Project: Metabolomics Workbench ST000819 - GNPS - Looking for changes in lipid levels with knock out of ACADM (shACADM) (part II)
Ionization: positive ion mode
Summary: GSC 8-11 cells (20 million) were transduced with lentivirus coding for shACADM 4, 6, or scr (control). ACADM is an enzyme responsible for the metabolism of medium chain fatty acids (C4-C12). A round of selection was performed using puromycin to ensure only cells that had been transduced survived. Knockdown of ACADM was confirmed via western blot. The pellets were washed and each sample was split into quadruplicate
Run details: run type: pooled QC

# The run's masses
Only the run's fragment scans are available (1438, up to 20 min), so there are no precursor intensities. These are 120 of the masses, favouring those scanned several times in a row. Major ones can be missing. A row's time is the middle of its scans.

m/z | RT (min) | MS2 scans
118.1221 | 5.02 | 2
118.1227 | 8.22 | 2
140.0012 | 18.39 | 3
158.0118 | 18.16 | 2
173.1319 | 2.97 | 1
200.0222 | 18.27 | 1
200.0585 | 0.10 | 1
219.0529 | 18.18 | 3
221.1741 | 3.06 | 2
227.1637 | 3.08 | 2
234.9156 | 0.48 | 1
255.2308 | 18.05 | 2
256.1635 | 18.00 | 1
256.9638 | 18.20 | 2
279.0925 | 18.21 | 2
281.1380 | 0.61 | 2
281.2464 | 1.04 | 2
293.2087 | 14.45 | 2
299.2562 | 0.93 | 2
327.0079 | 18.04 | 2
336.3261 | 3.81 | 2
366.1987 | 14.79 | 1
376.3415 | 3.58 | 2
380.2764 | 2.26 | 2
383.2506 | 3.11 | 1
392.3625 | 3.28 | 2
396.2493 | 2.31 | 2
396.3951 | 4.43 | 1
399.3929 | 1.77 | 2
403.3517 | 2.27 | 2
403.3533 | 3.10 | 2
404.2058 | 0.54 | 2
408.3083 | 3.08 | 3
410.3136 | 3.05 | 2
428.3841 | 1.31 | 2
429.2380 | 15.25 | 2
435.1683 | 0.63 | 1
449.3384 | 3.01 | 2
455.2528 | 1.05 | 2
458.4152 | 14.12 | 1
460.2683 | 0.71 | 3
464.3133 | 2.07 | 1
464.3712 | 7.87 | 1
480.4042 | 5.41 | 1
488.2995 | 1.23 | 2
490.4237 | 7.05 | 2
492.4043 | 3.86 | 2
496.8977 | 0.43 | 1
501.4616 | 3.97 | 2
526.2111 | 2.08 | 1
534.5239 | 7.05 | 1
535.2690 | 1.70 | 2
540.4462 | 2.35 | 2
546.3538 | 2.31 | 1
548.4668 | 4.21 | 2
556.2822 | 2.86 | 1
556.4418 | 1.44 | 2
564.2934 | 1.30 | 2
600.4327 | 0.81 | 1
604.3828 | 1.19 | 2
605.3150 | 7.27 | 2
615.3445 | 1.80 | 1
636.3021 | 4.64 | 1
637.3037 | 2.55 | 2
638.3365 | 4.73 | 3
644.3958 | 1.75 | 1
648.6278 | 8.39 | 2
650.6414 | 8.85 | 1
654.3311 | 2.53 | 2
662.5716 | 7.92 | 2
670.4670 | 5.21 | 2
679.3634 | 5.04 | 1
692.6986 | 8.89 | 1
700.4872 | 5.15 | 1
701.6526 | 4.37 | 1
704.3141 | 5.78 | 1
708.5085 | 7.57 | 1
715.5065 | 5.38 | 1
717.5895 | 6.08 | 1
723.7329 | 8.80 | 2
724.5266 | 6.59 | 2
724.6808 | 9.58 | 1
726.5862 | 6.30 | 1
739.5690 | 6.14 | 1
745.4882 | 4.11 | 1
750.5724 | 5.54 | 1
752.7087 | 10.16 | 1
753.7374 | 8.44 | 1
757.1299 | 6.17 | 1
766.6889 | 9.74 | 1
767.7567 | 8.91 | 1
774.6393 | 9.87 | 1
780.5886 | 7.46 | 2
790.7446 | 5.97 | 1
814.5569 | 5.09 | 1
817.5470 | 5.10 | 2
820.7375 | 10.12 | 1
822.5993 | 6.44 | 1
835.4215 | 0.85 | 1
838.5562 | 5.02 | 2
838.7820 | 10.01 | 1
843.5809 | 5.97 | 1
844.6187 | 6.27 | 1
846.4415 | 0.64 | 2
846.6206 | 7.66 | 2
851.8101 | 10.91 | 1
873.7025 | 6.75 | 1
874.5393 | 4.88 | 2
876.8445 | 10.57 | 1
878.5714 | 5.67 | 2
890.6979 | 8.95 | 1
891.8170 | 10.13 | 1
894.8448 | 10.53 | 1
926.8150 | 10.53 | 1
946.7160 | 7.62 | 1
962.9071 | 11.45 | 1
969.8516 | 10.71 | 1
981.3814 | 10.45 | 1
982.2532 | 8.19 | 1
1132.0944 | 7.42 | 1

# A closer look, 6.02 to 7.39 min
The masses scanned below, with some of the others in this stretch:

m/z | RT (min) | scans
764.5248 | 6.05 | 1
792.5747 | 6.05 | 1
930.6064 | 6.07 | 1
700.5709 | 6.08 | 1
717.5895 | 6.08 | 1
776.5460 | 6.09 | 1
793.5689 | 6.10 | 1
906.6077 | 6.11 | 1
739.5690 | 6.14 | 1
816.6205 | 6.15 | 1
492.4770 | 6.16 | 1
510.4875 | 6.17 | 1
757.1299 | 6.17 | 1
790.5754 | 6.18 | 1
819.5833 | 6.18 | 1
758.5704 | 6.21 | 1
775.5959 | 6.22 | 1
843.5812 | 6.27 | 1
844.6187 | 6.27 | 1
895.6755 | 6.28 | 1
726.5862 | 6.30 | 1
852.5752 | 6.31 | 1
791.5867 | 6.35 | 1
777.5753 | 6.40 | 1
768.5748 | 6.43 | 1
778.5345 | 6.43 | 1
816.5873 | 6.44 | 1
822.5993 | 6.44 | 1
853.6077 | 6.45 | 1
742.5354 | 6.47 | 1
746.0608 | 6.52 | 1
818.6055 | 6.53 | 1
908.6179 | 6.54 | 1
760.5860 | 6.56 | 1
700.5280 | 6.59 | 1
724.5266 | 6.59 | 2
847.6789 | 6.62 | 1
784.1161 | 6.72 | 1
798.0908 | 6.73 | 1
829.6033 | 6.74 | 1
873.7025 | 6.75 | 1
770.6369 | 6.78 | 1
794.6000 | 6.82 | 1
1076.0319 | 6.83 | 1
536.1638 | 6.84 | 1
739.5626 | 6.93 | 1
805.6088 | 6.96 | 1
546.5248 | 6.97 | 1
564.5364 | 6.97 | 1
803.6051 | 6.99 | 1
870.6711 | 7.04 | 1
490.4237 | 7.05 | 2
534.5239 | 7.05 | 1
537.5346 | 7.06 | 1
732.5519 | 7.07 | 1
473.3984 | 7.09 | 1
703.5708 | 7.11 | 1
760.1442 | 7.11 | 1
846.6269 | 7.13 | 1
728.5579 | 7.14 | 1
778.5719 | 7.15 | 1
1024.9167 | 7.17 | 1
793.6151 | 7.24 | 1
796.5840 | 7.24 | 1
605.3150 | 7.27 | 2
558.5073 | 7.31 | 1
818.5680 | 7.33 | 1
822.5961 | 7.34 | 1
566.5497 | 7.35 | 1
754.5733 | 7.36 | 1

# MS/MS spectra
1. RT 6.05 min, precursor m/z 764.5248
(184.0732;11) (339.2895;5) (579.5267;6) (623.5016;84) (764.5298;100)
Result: Level 4: C43H75NO8P+.
Peak assignments: 764.5298: precursor | 339.2895: C21H39O3+ | 184.0732: C5H15NO4P+

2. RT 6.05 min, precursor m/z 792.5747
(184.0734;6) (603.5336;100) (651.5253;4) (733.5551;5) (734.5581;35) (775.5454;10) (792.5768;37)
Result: phosphatidylglycerol (or its isomer BMP); PG 36:2; C42H79O10P; [M+NH4]+.
Peak assignments: 792.5768: precursor | 775.5454: C42H80O10P+ (NH3 lost) | 603.5336: C39H71O4+

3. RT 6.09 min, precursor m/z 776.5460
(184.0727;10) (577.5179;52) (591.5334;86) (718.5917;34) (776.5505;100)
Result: [M+H]+ of PS 35:1, C41H78NO10P (rule-based lipid annotation). Sum composition; the individual chains are not resolved.
Peak assignments: 776.5505: precursor | 591.5334: C38H71O4+ (C3H8NO6P lost) | 577.5179: C37H69O4+ (C4H10NO6P lost)

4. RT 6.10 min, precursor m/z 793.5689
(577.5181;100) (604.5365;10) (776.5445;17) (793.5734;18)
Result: Comes out with scan 3, and the two masses fit one molecule, C41H78NO10P, as [M+H]+ there and [M+NH4]+ here. So this ion is probably C41H82N2O10P+.
Peak assignments: 793.5734: precursor | 776.5445: C41H79NO10P+ (NH3 lost)

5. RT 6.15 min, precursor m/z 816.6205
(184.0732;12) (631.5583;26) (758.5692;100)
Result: Best ion formula, uncertain: C44H87N3O8P+. This ion alone may not settle the call. (p = 0.72).
Peak assignments: 758.5692: C42H81NO8P+ (C2H6N2 lost) | 184.0732: C5H15NO4P+

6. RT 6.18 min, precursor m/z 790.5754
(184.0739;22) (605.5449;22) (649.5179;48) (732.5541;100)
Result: Best ion formula, uncertain: C46H81NO7P+. A better scan would help confirm this.

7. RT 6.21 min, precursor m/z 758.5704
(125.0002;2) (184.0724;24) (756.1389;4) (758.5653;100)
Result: Level 3: PC 34:2 | C42H80NO8P | [M+H]+. Only the total of carbons and double bonds is known.
Peak assignments: 758.5653: precursor | 184.0724: C5H15NO4P+ | 125.0002: C2H6O4P+

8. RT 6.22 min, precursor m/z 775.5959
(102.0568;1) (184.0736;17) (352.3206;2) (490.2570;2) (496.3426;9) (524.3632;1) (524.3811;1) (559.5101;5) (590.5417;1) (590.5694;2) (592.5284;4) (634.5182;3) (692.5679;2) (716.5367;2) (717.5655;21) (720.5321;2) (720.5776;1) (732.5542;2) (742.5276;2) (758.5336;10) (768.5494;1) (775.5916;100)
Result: Comes out with scan 7, and the two masses fit one molecule, C42H80NO8P, as [M+H]+ there and [M+NH4]+ here. Probably PC 34:2, C42H80NO8P, as [M+NH4]+. (p = 0.88).
Peak assignments: 775.5916: precursor | 732.5542: C40H79NO8P+ (C2H5N lost) | 634.5182: C35H73NO6P+ (C7H11NO2 lost) | 592.5284: C37H70NO4+ (C5H14NO4P lost) | 559.5101: C37H67O3+ | 496.3426: C24H51NO7P+ | 352.3206: C22H42NO2+ | 184.0736: C5H15NO4P+

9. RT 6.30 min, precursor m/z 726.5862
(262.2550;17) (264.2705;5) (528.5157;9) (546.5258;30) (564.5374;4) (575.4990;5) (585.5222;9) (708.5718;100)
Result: Ion formula C42H80NO8+; adduct and structure open. A better scan would help confirm this.

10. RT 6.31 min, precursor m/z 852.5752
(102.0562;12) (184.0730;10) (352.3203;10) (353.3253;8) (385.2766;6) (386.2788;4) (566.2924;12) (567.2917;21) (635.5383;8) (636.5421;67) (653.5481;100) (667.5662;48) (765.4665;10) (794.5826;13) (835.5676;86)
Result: Fragments are those of a phosphatidylserine. Mass fits PS 41:5, C47H82NO10P, as [M+H]+. Sum composition; the individual chains are not resolved.
Peak assignments: 835.5676: C47H82NO9P+• | 765.4665: C42H70O10P+ (C5H13N lost) | 352.3203: C22H42NO2+

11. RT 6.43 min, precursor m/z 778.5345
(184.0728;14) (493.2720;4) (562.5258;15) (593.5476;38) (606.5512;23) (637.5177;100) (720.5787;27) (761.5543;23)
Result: Ion formula C44H77NO8P+; adduct and structure open.

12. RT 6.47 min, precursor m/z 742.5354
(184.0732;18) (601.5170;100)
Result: Best ion formula, uncertain: C41H77NO8P+. (p = 0.83). Likely class: Glycerophospholipids.
Peak assignments: 601.5170: C39H69O4+ (C2H8NO4P lost) | 184.0732: C5H15NO4P+

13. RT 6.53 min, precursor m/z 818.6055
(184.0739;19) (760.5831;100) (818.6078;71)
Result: Best ion formula, uncertain: C48H85NO7P+. A better scan would help confirm this.

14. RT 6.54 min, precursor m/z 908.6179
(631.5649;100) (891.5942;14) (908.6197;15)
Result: Likely formula C47H87O13P ([M+NH4]+, ion C47H91NO13P+). (p = 0.72). Likely class: Glycerophospholipids.
Peak assignments: 908.6197: precursor | 891.5942: C47H88O13P+ (NH3 lost) | 631.5649: C41H75O4+

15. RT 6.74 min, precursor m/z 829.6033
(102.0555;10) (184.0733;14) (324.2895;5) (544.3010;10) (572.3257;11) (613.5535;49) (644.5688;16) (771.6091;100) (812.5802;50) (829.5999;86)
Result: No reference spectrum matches. Formula: undetermined. Neutral losses: NH3 to 812.5802. Low-mass fragments fit 102.0555 C4H8NO2+.

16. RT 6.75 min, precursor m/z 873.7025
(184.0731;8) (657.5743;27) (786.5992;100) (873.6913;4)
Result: Best ion formula, uncertain: C49H98N2O8P+.
Peak assignments: 786.5992: C44H85NO8P+ (C5H13N lost) | 184.0731: C5H15NO4P+

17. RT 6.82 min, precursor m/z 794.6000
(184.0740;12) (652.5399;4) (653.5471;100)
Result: Probably PC O-38:5, C46H84NO7P, as [M+H]+. A better scan would help confirm this. (p = 0.74).
Peak assignments: 184.0740: C5H15NO4P+

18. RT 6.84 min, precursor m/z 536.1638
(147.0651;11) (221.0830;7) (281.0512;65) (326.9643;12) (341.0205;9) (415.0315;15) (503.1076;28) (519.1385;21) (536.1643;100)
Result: Likely siloxane background ion. (p = 0.95)

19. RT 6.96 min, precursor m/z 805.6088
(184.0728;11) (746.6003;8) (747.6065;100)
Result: Best ion formula, uncertain: C48H86O7P+. This ion alone may not settle the call. (p = 0.63).
Peak assignments: 747.6065: C46H84O5P+ (C2H2O2 lost)

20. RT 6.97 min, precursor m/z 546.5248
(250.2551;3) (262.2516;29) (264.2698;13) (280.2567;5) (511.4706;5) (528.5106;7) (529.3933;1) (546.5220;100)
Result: Best ion formula, uncertain: C36H68NO2+. A better scan would help confirm this. (p = 0.87).
Peak assignments: 546.5220: precursor | 264.2698: C18H34N+ | 262.2516: C18H32N+

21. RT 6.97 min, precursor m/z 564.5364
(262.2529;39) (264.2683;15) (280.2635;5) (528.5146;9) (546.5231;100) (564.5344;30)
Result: A weak lead: Cer 36:2;O2, C36H69NO3, [M+H]+. (p = 0.58).
Peak assignments: 564.5344: precursor | 546.5231: C36H68NO2+ (H2O lost) | 528.5146: C36H66NO+ (2 H2O lost) | 280.2635: C18H34NO+ | 264.2683: C18H34N+ | 262.2529: C18H32N+

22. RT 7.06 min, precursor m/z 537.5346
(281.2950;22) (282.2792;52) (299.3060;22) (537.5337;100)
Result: [M+H]+ of C34H68N2O2; probably N-[2-(hexadecanoylamino)ethyl]hexadecanamide, CCCCCCCCCCCCCCCC(=O)NCCNC(=O)CCCCCCCCCCCCCCC or a near isomer. (p = 0.73). Likely class: Fatty Acyls.
Peak assignments: 537.5337: precursor | 299.3060: C18H39N2O+ | 282.2792: C18H36NO+ | 281.2950: C18H37N2+

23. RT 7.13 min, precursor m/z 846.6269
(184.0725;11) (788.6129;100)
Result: Probably PS 40:1, C46H88NO10P, as [M+H]+. (p = 0.81).
Peak assignments: 788.6129: C44H87NO8P+ (C2H2O2 lost) | 184.0725: C5H15NO4P+

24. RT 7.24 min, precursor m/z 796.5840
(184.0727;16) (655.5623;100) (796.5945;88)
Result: Best ion formula, uncertain: C45H83NO8P+. The call may need more than this one scan.

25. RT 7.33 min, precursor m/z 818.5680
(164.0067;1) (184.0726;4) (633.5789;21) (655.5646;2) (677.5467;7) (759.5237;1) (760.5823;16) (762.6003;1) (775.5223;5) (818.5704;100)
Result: Best ion formula, uncertain: C45H82NNaO8P+. (p = 0.86).
Peak assignments: 818.5704: precursor | 775.5223: C43H77NaO8P+ (C2H5N lost) | 677.5467: C43H74NaO4+ (C2H8NO4P lost)

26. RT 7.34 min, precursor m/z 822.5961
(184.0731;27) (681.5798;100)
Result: Ion formula C47H85NO8P+; adduct and structure open.

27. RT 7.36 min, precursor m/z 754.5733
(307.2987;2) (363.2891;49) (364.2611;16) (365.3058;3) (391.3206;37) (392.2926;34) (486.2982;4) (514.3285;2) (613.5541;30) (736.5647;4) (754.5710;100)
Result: A weak lead: PE O-38:4, C43H80NO7P, [M+H]+. (p = 0.58).
Peak assignments: 754.5710: precursor | 736.5647: C43H79NO6P+ (H2O lost) | 613.5541: C41H73O3+ (C2H8NO4P lost) | 514.3285: C27H49NO6P+ | 486.2982: C25H45NO6P+ | 392.2926: C20H43NO4P+ | 391.3206: C25H43O3+ | 365.3058: C23H41O3+ | 364.2611: C18H39NO4P+ | 363.2891: C23H39O3+ | 307.2987: C21H39O+

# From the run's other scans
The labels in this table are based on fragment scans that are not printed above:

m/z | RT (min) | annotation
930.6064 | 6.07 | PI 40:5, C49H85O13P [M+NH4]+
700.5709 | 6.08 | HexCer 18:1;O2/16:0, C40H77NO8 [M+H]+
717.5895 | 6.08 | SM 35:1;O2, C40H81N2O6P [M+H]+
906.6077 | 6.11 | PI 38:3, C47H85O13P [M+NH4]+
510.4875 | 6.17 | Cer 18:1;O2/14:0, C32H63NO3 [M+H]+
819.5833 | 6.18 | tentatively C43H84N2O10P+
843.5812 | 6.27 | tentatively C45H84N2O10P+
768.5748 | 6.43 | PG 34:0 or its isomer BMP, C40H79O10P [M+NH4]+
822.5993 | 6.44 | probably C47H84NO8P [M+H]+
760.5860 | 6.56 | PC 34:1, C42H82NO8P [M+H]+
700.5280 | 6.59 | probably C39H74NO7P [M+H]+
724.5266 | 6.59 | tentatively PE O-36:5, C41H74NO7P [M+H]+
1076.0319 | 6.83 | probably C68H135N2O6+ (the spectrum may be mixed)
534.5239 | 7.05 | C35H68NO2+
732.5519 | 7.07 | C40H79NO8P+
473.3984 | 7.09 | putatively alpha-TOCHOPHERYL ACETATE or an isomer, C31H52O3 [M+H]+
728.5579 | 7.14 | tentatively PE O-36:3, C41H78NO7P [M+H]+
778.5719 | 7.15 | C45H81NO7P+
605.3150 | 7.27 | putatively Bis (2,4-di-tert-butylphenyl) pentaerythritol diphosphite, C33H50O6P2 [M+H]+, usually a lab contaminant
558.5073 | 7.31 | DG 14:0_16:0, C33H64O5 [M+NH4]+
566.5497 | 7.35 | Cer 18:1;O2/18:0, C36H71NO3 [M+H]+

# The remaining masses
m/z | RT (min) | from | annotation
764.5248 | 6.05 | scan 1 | C43H75NO8P+
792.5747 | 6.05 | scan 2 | PG 36:2 or its isomer BMP, C42H79O10P [M+NH4]+
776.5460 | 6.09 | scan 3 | PS 35:1, C41H78NO10P [M+H]+
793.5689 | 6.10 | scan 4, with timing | probably [M+NH4]+ of the molecule that gives 776.5460 (PS 35:1)
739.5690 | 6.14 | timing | probably [M+Na]+ of the molecule that gives 717.5895 (SM 35:1;O2)
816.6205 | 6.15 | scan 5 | tentatively C44H87N3O8P+
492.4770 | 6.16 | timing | probably [M+H-H2O]+ of the molecule that gives 510.4875 (Cer 18:1;O2/14:0)
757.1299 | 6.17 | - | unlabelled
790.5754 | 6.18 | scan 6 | tentatively C46H81NO7P+
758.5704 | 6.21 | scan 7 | PC 34:2, C42H80NO8P [M+H]+
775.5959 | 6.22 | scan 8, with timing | probably [M+NH4]+ of the molecule that gives 758.5704 (PC 34:2)
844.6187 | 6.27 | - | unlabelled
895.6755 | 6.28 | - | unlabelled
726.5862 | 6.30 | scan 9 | probably C42H80NO8+
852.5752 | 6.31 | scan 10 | PS 41:5, C47H82NO10P [M+H]+
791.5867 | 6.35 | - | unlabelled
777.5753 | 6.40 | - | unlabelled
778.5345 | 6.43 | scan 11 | probably C44H77NO8P+
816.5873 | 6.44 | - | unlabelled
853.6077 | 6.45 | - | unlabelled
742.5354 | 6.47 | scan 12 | tentatively C41H77NO8P+
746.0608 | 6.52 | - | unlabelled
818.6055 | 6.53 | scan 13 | tentatively C48H85NO7P+
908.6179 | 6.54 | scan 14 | probably C47H87O13P [M+NH4]+
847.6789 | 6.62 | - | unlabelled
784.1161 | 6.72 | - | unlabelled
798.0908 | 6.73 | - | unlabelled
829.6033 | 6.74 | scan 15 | unlabelled
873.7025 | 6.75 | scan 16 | tentatively C49H98N2O8P+
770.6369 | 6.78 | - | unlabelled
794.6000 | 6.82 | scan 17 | likely PC O-38:5, C46H84NO7P [M+H]+
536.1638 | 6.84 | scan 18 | probably a siloxane background ion
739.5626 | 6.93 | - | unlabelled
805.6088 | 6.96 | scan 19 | tentatively C48H86O7P+
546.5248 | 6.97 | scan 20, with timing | probably [M+H-H2O]+ of the molecule that gives 564.5364 (tentatively Cer 36:2;O2)
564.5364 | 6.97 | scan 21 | tentatively Cer 36:2;O2, C36H69NO3 [M+H]+
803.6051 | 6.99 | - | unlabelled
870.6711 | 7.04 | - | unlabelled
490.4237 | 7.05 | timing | probably [M+NH4]+ of the molecule that gives 473.3984 (putatively alpha-TOCHOPHERYL ACETATE or an isomer)
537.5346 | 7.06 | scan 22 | likely N-[2-(hexadecanoylamino)ethyl]hexadecanamide or an isomer, C34H68N2O2 [M+H]+, usually a lab contaminant
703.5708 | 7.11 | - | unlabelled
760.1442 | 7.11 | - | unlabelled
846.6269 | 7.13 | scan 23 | likely PS 40:1, C46H88NO10P [M+H]+
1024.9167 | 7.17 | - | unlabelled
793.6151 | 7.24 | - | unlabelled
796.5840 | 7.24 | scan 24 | tentatively C45H83NO8P+
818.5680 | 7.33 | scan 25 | tentatively C45H82NNaO8P+
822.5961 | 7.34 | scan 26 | probably C47H85NO8P+
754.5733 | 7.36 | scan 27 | tentatively PE O-38:4, C43H80NO7P [M+H]+

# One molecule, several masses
- At 6.08 min, 2 masses probably come from one molecule, SM 35:1;O2 (C40H81N2O6P): 717.5895 [M+H]+ and 739.5690 [M+Na]+.
- At 6.09 min, 2 masses probably come from one molecule, PS 35:1 (C41H78NO10P): 776.5460 [M+H]+ and 793.5689 [M+NH4]+.
- At 6.17 min, 2 masses probably come from one molecule, Cer 18:1;O2/14:0 (C32H63NO3): 510.4875 [M+H]+ and 492.4770 [M+H-H2O]+.
- At 6.21 min, 2 masses probably come from one molecule, PC 34:2 (C42H80NO8P): 758.5704 [M+H]+ and 775.5959 [M+NH4]+.
- At 6.97 min, 2 masses probably come from one molecule, tentatively Cer 36:2;O2 (C36H69NO3): 564.5364 [M+H]+ and 546.5248 [M+H-H2O]+.
- At 7.09 min, 2 masses probably come from one molecule, putatively alpha-TOCHOPHERYL ACETATE or an isomer (C31H52O3): 473.3984 [M+H]+ and 490.4237 [M+NH4]+.